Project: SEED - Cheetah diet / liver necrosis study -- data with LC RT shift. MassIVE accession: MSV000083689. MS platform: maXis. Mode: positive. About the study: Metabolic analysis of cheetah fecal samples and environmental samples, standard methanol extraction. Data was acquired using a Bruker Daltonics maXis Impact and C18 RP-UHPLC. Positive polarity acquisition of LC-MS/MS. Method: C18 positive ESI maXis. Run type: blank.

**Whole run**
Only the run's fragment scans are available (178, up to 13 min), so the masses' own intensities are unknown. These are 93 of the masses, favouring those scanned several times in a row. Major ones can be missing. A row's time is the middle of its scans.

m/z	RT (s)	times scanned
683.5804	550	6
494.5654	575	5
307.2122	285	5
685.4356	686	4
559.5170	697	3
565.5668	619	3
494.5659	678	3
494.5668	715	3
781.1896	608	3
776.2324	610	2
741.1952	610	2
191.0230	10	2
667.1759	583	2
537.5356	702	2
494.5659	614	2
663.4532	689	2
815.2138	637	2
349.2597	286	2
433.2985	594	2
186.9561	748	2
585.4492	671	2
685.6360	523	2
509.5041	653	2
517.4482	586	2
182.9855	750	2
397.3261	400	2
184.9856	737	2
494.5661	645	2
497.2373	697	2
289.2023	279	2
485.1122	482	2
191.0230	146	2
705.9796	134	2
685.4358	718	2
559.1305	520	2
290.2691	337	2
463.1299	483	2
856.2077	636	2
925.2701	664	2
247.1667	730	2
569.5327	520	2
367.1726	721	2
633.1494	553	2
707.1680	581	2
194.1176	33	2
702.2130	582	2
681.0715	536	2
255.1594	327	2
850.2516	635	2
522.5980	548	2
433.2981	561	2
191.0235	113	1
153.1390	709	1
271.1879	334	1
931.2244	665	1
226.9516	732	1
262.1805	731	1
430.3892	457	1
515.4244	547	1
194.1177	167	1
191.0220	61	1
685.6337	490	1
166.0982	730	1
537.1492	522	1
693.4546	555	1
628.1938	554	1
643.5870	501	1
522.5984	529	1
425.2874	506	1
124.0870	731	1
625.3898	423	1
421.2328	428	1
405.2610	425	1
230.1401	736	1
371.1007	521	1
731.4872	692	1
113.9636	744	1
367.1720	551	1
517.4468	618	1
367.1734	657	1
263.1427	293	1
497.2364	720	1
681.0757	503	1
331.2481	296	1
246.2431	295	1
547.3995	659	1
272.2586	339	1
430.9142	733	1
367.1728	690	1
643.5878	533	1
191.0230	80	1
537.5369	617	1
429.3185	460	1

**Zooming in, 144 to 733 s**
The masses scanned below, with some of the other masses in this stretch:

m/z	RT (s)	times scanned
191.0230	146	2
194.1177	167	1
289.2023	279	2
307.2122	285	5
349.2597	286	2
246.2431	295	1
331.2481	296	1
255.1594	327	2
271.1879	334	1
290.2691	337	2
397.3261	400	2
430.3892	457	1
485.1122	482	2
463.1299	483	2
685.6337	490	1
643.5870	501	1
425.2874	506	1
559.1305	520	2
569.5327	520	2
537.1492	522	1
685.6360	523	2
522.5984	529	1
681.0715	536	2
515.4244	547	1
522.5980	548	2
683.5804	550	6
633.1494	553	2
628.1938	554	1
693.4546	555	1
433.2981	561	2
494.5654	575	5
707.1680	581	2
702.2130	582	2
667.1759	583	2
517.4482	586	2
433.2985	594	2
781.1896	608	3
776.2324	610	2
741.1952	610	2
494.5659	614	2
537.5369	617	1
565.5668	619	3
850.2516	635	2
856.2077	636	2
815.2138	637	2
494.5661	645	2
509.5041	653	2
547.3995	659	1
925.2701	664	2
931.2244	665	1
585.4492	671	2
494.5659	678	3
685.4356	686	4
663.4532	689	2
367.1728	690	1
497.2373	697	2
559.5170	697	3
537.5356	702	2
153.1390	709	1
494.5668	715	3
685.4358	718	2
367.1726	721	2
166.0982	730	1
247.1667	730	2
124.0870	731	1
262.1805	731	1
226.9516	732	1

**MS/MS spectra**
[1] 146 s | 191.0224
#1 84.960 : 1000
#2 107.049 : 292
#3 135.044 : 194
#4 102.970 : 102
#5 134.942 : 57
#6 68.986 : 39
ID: Reads as inorganic or metal-containing ion. (p = 0.80)

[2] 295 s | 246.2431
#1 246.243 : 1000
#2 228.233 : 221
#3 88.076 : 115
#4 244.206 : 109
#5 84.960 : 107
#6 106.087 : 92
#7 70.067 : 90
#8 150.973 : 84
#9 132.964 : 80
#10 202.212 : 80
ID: Ion formula C14H32NO2+; adduct and structure open.

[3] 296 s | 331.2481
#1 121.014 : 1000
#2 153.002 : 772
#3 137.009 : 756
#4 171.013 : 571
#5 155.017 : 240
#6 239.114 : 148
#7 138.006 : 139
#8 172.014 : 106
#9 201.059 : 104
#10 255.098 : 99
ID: Best ion formula, uncertain: C18H35O5+. Another ion of the same compound would help confirm this. Some main peaks are unassigned, so the spectrum may be mixed.

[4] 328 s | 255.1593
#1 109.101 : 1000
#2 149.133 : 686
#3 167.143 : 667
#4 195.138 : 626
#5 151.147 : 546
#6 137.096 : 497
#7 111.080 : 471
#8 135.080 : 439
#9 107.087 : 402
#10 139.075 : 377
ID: Likely formula C14H22O4 ([M+H]+, ion C14H23O4+). (p = 0.89).
Peak formulas, by exact mass:
  m/z 195.138 C12H19O2+ (loss of C2H4O2)
  m/z 167.143 C11H19O+ (loss of C3H4O3)
  m/z 149.133 C11H17+ (loss of C3H6O4)
  m/z 139.075 C8H11O2+ (loss of C6H12O2)
  m/z 137.096 C9H13O+ (loss of C5H10O3)
  m/z 135.080 C9H11O+ (loss of C5H12O3)
  m/z 111.080 C7H11O+ (loss of C7H12O3)
  m/z 109.101 C8H13+ (loss of C6H10O4)

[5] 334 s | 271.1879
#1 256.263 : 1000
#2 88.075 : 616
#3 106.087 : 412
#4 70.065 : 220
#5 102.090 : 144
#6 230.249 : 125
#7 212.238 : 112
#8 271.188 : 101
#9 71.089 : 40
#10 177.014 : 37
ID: Small ions: 106.087 C4H12NO2+, 70.065 C4H8N+.

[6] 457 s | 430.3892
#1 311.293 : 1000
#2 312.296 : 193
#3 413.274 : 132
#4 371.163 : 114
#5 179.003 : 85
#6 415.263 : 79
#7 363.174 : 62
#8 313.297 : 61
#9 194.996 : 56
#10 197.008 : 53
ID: Ion formula C25H52NO4+; adduct and structure open. This scan alone may not settle the call. (p = 0.97).
Peak formulas, by exact mass:
  m/z 311.293 C20H39O2+ (loss of C5H13NO2)

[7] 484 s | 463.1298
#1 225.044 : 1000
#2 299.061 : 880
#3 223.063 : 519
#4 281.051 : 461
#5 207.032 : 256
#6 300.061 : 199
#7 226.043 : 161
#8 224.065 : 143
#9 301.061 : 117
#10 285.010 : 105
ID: Not annotated.

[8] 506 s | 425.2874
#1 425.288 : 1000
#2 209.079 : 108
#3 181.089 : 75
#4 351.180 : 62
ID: Best ion formula, uncertain: C22H42NaO6+.

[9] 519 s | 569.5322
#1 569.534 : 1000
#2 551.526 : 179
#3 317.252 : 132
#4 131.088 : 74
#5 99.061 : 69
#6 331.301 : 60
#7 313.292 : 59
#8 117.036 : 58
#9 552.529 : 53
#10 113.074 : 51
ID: No annotation.

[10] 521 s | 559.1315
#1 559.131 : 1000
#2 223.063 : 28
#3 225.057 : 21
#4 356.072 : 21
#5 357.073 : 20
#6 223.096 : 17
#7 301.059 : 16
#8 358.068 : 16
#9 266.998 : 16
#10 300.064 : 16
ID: Reads as siloxane background ion. This scan alone may not settle the call. (p = 0.93)

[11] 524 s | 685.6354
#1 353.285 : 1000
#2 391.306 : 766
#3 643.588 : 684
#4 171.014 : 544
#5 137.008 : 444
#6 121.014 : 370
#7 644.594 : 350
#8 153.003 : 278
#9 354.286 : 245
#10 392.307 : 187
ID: Neutral losses: C3H6 to 643.588. Tentative formulas, best first: C42H85O6+, score 0.69. If right, neutral C42H84O6, [M+H]+. If C42H85O6+: peaks explained: 643.588 C39H79O6+, 391.306 C21H43O6+, 137.008 C3H5O6+, 121.014 C3H5O5+.

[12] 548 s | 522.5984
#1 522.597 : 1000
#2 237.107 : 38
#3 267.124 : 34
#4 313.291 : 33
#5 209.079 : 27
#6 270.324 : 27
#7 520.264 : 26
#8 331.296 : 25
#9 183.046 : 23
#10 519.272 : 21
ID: Best ion formula, uncertain: C36H76N+.

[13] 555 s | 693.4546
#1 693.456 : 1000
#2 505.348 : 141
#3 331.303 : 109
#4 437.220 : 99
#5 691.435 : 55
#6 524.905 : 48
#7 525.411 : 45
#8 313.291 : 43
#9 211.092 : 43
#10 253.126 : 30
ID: Ion formula C37H66NaO10+; adduct and structure open. This scan alone may not settle the call.

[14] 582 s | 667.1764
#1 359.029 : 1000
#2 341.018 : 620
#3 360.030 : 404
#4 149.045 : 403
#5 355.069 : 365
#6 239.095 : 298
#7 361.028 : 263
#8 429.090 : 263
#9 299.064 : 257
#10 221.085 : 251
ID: Reads as siloxane background ion. (p = 0.95)

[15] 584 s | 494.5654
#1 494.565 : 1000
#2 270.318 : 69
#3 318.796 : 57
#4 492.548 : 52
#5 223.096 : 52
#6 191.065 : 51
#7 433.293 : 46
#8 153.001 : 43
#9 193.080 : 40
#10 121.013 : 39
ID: Best ion formula, uncertain: C34H72N+.

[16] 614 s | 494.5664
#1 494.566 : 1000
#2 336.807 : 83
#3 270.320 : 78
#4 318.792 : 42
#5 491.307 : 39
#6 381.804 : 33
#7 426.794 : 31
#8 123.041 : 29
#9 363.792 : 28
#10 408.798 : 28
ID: Best ion formula, uncertain: C34H72N+. This scan alone may not settle the call.

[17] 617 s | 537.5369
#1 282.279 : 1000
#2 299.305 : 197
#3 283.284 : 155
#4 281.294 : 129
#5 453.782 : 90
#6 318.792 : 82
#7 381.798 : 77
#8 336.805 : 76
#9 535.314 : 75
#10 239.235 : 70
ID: Tentatively N-[2-(hexadecanoylamino)ethyl]hexadecanamide, CCCCCCCCCCCCCCCC(=O)NCCNC(=O)CCCCCCCCCCCCCCC or a related isomer (C34H68N2O2, [M+H]+). (p = 0.68). Class: Fatty Acyls.
Peak formulas, by exact mass:
  m/z 299.305 C18H39N2O+
  m/z 282.279 C18H36NO+

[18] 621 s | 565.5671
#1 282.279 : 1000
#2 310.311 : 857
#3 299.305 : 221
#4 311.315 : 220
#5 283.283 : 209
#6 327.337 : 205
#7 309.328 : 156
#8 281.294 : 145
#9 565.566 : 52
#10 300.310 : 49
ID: [M+H]+ of C36H72N2O2; probably N-[2-(hexadecanoylamino)ethyl]octadecanamide, CCCCCCCCCCCCCCCCCC(=O)NCCNC(=O)CCCCCCCCCCCCCCC or a near isomer. (p = 0.73). Class: Fatty Acyls.
Peak formulas, by exact mass:
  m/z 565.566 C36H73N2O2+ precursor
  m/z 327.337 C20H43N2O+
  m/z 310.311 C20H40NO+
  m/z 309.328 C20H41N2+
  m/z 299.305 C18H39N2O+
  m/z 282.279 C18H36NO+
  m/z 281.294 C18H37N2+

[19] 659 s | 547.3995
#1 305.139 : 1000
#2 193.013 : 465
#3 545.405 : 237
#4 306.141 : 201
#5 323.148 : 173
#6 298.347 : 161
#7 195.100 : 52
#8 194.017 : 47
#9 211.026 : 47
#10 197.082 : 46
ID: Likely formula C33H54O6 ([M+H]+, ion C33H55O6+). (p = 0.98). Class: Benzene and substituted derivatives.
Candidates for C33H54O6 [M+H]+, with the chance of each:
  0.27 Tris(2-ethylhexyl)trimellitate, CCCCC(CC)COC(=O)c1ccc(C(=O)OCC(CC)CCCC)c(C(=O)OCC(CC)CCCC)c1
  0.19 trioctyl benzene-1,2,4-tricarboxylate, CCCCCCCCOC(=O)c1ccc(C(=O)OCCCCCCCC)c(C(=O)OCCCCCCCC)c1
  0.05 tris(6-methylheptyl) benzene-1,2,4-tricarboxylate, CC(C)CCCCCOC(=O)c1ccc(C(=O)OCCCCCC(C)C)c(C(=O)OCCCCCC(C)C)c1
  0.04 trioctan-2-yl benzene-1,2,4-tricarboxylate, CCCCCCC(C)OC(=O)c1ccc(C(=O)OC(C)CCCCCC)c(C(=O)OC(C)CCCCCC)c1
  0.45 something else
Peak formulas, by exact mass:
  m/z 323.148 C17H23O6+
  m/z 305.139 C17H21O5+
  m/z 197.082 C10H13O4+
  m/z 193.013 C9H5O5+

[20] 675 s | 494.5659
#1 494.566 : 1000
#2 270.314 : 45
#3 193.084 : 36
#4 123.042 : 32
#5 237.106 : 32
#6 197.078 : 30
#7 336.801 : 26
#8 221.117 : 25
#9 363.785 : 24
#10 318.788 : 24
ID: Best ion formula, uncertain: C34H72N+.

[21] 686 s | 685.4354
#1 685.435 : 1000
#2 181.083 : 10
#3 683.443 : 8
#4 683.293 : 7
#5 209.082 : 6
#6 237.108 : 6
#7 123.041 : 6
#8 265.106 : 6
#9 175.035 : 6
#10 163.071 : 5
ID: Best ion formula, uncertain: C42H63NaO4P+. This scan alone may not settle the call.

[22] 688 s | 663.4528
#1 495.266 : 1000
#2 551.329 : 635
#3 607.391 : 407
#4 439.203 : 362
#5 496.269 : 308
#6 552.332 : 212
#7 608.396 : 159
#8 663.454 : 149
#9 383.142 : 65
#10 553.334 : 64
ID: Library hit: Tris(2,4-di-tert-butylphenyl)phosphate; C42H63O4P; [M+H]+; CC(C)(C)c1ccc(OP(=O)(Oc2ccc(C(C)(C)C)cc2C(C)(C)C)Oc2ccc(C(C)(C)C)cc2C(C)(C)C)c(C(C)(C)C)c1. Compound class: Organic acids and derivatives > Organic phosphoric acids and derivatives.
Peak formulas, by exact mass:
  m/z 663.454 C42H64O4P+ precursor
  m/z 607.391 C38H56O4P+ (loss of C4H8)
  m/z 551.329 C34H48O4P+ (loss of C8H16)
  m/z 495.266 C30H40O4P+ (loss of C12H24)
  m/z 439.203 C26H32O4P+
  m/z 383.142 C22H24O4P+

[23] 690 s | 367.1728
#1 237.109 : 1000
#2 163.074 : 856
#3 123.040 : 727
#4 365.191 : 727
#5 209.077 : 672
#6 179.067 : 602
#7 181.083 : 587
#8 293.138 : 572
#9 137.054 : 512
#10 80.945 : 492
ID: Best ion formula, uncertain: C17H28NaO7+. This scan alone may not settle the call.

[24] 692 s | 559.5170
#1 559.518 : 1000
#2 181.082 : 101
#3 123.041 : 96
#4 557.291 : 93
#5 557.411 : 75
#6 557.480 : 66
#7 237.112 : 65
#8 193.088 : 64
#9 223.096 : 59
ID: Ion formula C34H68N2NaO2+; adduct and structure open. Another ion of the same compound would help confirm this.

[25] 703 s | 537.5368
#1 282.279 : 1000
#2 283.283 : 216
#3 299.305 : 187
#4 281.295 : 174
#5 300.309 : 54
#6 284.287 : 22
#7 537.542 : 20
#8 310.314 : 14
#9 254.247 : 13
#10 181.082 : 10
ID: Tentatively N-[2-(hexadecanoylamino)ethyl]hexadecanamide, CCCCCCCCCCCCCCCC(=O)NCCNC(=O)CCCCCCCCCCCCCCC or a related isomer (C34H68N2O2, [M+H]+). (p = 0.68). Class: Fatty Acyls.
Peak formulas, by exact mass:
  m/z 299.305 C18H39N2O+
  m/z 282.279 C18H36NO+
  m/z 281.295 C18H37N2+

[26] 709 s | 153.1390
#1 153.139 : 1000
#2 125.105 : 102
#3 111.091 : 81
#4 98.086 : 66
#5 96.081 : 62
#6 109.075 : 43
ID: Ion formula C9H17N2+; adduct and structure open. This scan alone may not settle the call.

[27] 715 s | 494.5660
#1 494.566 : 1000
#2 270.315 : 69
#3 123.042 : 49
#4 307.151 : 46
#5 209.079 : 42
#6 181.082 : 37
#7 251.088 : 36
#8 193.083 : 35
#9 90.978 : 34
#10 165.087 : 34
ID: Best ion formula, uncertain: C34H72N+.

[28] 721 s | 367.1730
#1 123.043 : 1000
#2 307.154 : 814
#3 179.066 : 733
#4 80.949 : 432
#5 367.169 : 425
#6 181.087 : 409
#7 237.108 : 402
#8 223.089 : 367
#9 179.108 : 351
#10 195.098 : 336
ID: Best ion formula, uncertain: C17H28NaO7+. This scan alone may not settle the call.

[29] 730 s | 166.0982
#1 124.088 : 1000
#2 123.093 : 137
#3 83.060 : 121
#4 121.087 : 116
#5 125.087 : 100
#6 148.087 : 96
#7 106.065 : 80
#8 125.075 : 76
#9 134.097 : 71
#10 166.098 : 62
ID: Likely formula C8H11N3O ([M+H]+, ion C8H12N3O+). This scan alone may not settle the call. (p = 0.77).
Peak formulas, by exact mass:
  m/z 166.098 C8H12N3O+ precursor
  m/z 148.087 C8H10N3+ (loss of H2O)
  m/z 124.088 C6H10N3+ (loss of C2H2O)
  m/z 106.065 C7H8N+ (loss of CH4N2O)
  m/z 83.060 C4H7N2+ (loss of C4H5NO)

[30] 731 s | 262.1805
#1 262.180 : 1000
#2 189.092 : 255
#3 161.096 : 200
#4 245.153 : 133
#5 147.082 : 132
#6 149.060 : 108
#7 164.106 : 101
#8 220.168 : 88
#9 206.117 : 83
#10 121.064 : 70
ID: Ion formula C16H24NO2+; adduct and structure open. (p = 0.98).
Peak formulas, by exact mass:
  m/z 262.180 C16H24NO2+ precursor
  m/z 245.153 C16H21O2+ (loss of NH3)
  m/z 206.117 C12H16NO2+ (loss of C4H8)
  m/z 164.106 C10H14NO+ (loss of C6H10O)
  m/z 161.096 C11H13O+ (loss of C5H11NO)
  m/z 149.060 C9H9O2+ (loss of C7H15N)
  m/z 121.064 C8H9O+ (loss of C8H15NO)

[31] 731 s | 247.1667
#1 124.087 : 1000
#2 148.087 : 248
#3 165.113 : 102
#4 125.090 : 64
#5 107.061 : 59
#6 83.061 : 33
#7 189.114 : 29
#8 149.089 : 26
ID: Best ion formula, uncertain: C12H19N6+. (p = 0.74).
Peak formulas, by exact mass:
  m/z 165.113 C8H13N4+ (loss of C4H6N2)
  m/z 148.087 C8H10N3+ (loss of C4H9N3)
  m/z 124.087 C6H10N3+ (loss of C6H9N3)
  m/z 107.061 C6H7N2+ (loss of C6H12N4)

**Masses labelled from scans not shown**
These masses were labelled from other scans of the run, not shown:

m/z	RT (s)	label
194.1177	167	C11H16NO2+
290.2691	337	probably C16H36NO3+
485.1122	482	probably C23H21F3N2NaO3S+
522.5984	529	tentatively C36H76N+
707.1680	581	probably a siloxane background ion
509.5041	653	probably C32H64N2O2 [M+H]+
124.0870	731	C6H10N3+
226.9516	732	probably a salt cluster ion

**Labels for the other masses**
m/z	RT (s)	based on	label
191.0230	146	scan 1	probably an inorganic or metal-containing ion
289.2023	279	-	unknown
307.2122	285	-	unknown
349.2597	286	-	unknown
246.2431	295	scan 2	probably C14H32NO2+
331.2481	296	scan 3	tentatively C18H35O5+ (the spectrum may be mixed)
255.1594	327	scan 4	probably C14H22O4 [M+H]+
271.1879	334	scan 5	unknown
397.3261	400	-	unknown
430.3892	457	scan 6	probably C25H52NO4+
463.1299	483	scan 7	unknown
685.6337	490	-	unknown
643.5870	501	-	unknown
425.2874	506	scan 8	tentatively C22H42NaO6+
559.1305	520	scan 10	probably a siloxane background ion
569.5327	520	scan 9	unknown
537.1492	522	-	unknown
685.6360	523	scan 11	unknown
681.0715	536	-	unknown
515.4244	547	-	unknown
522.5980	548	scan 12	tentatively C36H76N+
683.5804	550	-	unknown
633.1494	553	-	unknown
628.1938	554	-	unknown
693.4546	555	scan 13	probably C37H66NaO10+
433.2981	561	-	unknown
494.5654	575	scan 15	tentatively C34H72N+
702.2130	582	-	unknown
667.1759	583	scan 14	probably a siloxane background ion
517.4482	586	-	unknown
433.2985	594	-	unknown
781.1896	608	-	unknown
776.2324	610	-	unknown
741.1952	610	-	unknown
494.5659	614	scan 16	tentatively C34H72N+
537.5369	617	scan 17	tentatively N-[2-(hexadecanoylamino)ethyl]hexadecanamide or an isomer, C34H68N2O2 [M+H]+, usually a lab contaminant
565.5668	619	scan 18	likely N-[2-(hexadecanoylamino)ethyl]octadecanamide or an isomer, C36H72N2O2 [M+H]+, usually a lab contaminant
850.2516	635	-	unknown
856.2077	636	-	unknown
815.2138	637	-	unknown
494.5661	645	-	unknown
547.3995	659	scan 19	probably C33H54O6 [M+H]+
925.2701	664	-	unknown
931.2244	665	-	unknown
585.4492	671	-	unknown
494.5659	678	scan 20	tentatively C34H72N+
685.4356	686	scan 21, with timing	probably [M+Na]+ of the molecule that gives 663.4532 (putatively Tris(2,4-di-tert-butylphenyl)phosphate), usually a lab contaminant
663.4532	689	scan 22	putatively Tris(2,4-di-tert-butylphenyl)phosphate, C42H63O4P [M+H]+, usually a lab contaminant
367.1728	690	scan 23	tentatively C17H28NaO7+
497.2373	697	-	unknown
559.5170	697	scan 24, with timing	probably [M+Na]+ of the molecule that gives 537.5356 (tentatively N-[2-(hexadecanoylamino)ethyl]hexadecanamide or an isomer), usually a lab contaminant
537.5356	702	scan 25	tentatively N-[2-(hexadecanoylamino)ethyl]hexadecanamide or an isomer, C34H68N2O2 [M+H]+, usually a lab contaminant
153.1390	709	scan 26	probably C9H17N2+
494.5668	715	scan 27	tentatively C34H72N+
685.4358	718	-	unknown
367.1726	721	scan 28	tentatively C17H28NaO7+
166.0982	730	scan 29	probably C8H11N3O [M+H]+
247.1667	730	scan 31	tentatively C12H19N6+
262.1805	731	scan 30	C16H24NO2+

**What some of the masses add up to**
- At 689 s, 2 masses probably come from one molecule, putatively Tris(2,4-di-tert-butylphenyl)phosphate (C42H63O4P), usually a lab contaminant: 663.4532 [M+H]+ and 685.4356 [M+Na]+.
- At 702 s, 2 masses probably come from one molecule, tentatively N-[2-(hexadecanoylamino)ethyl]hexadecanamide or an isomer (C34H68N2O2), usually a lab contaminant: 537.5356 [M+H]+ and 559.5170 [M+Na]+.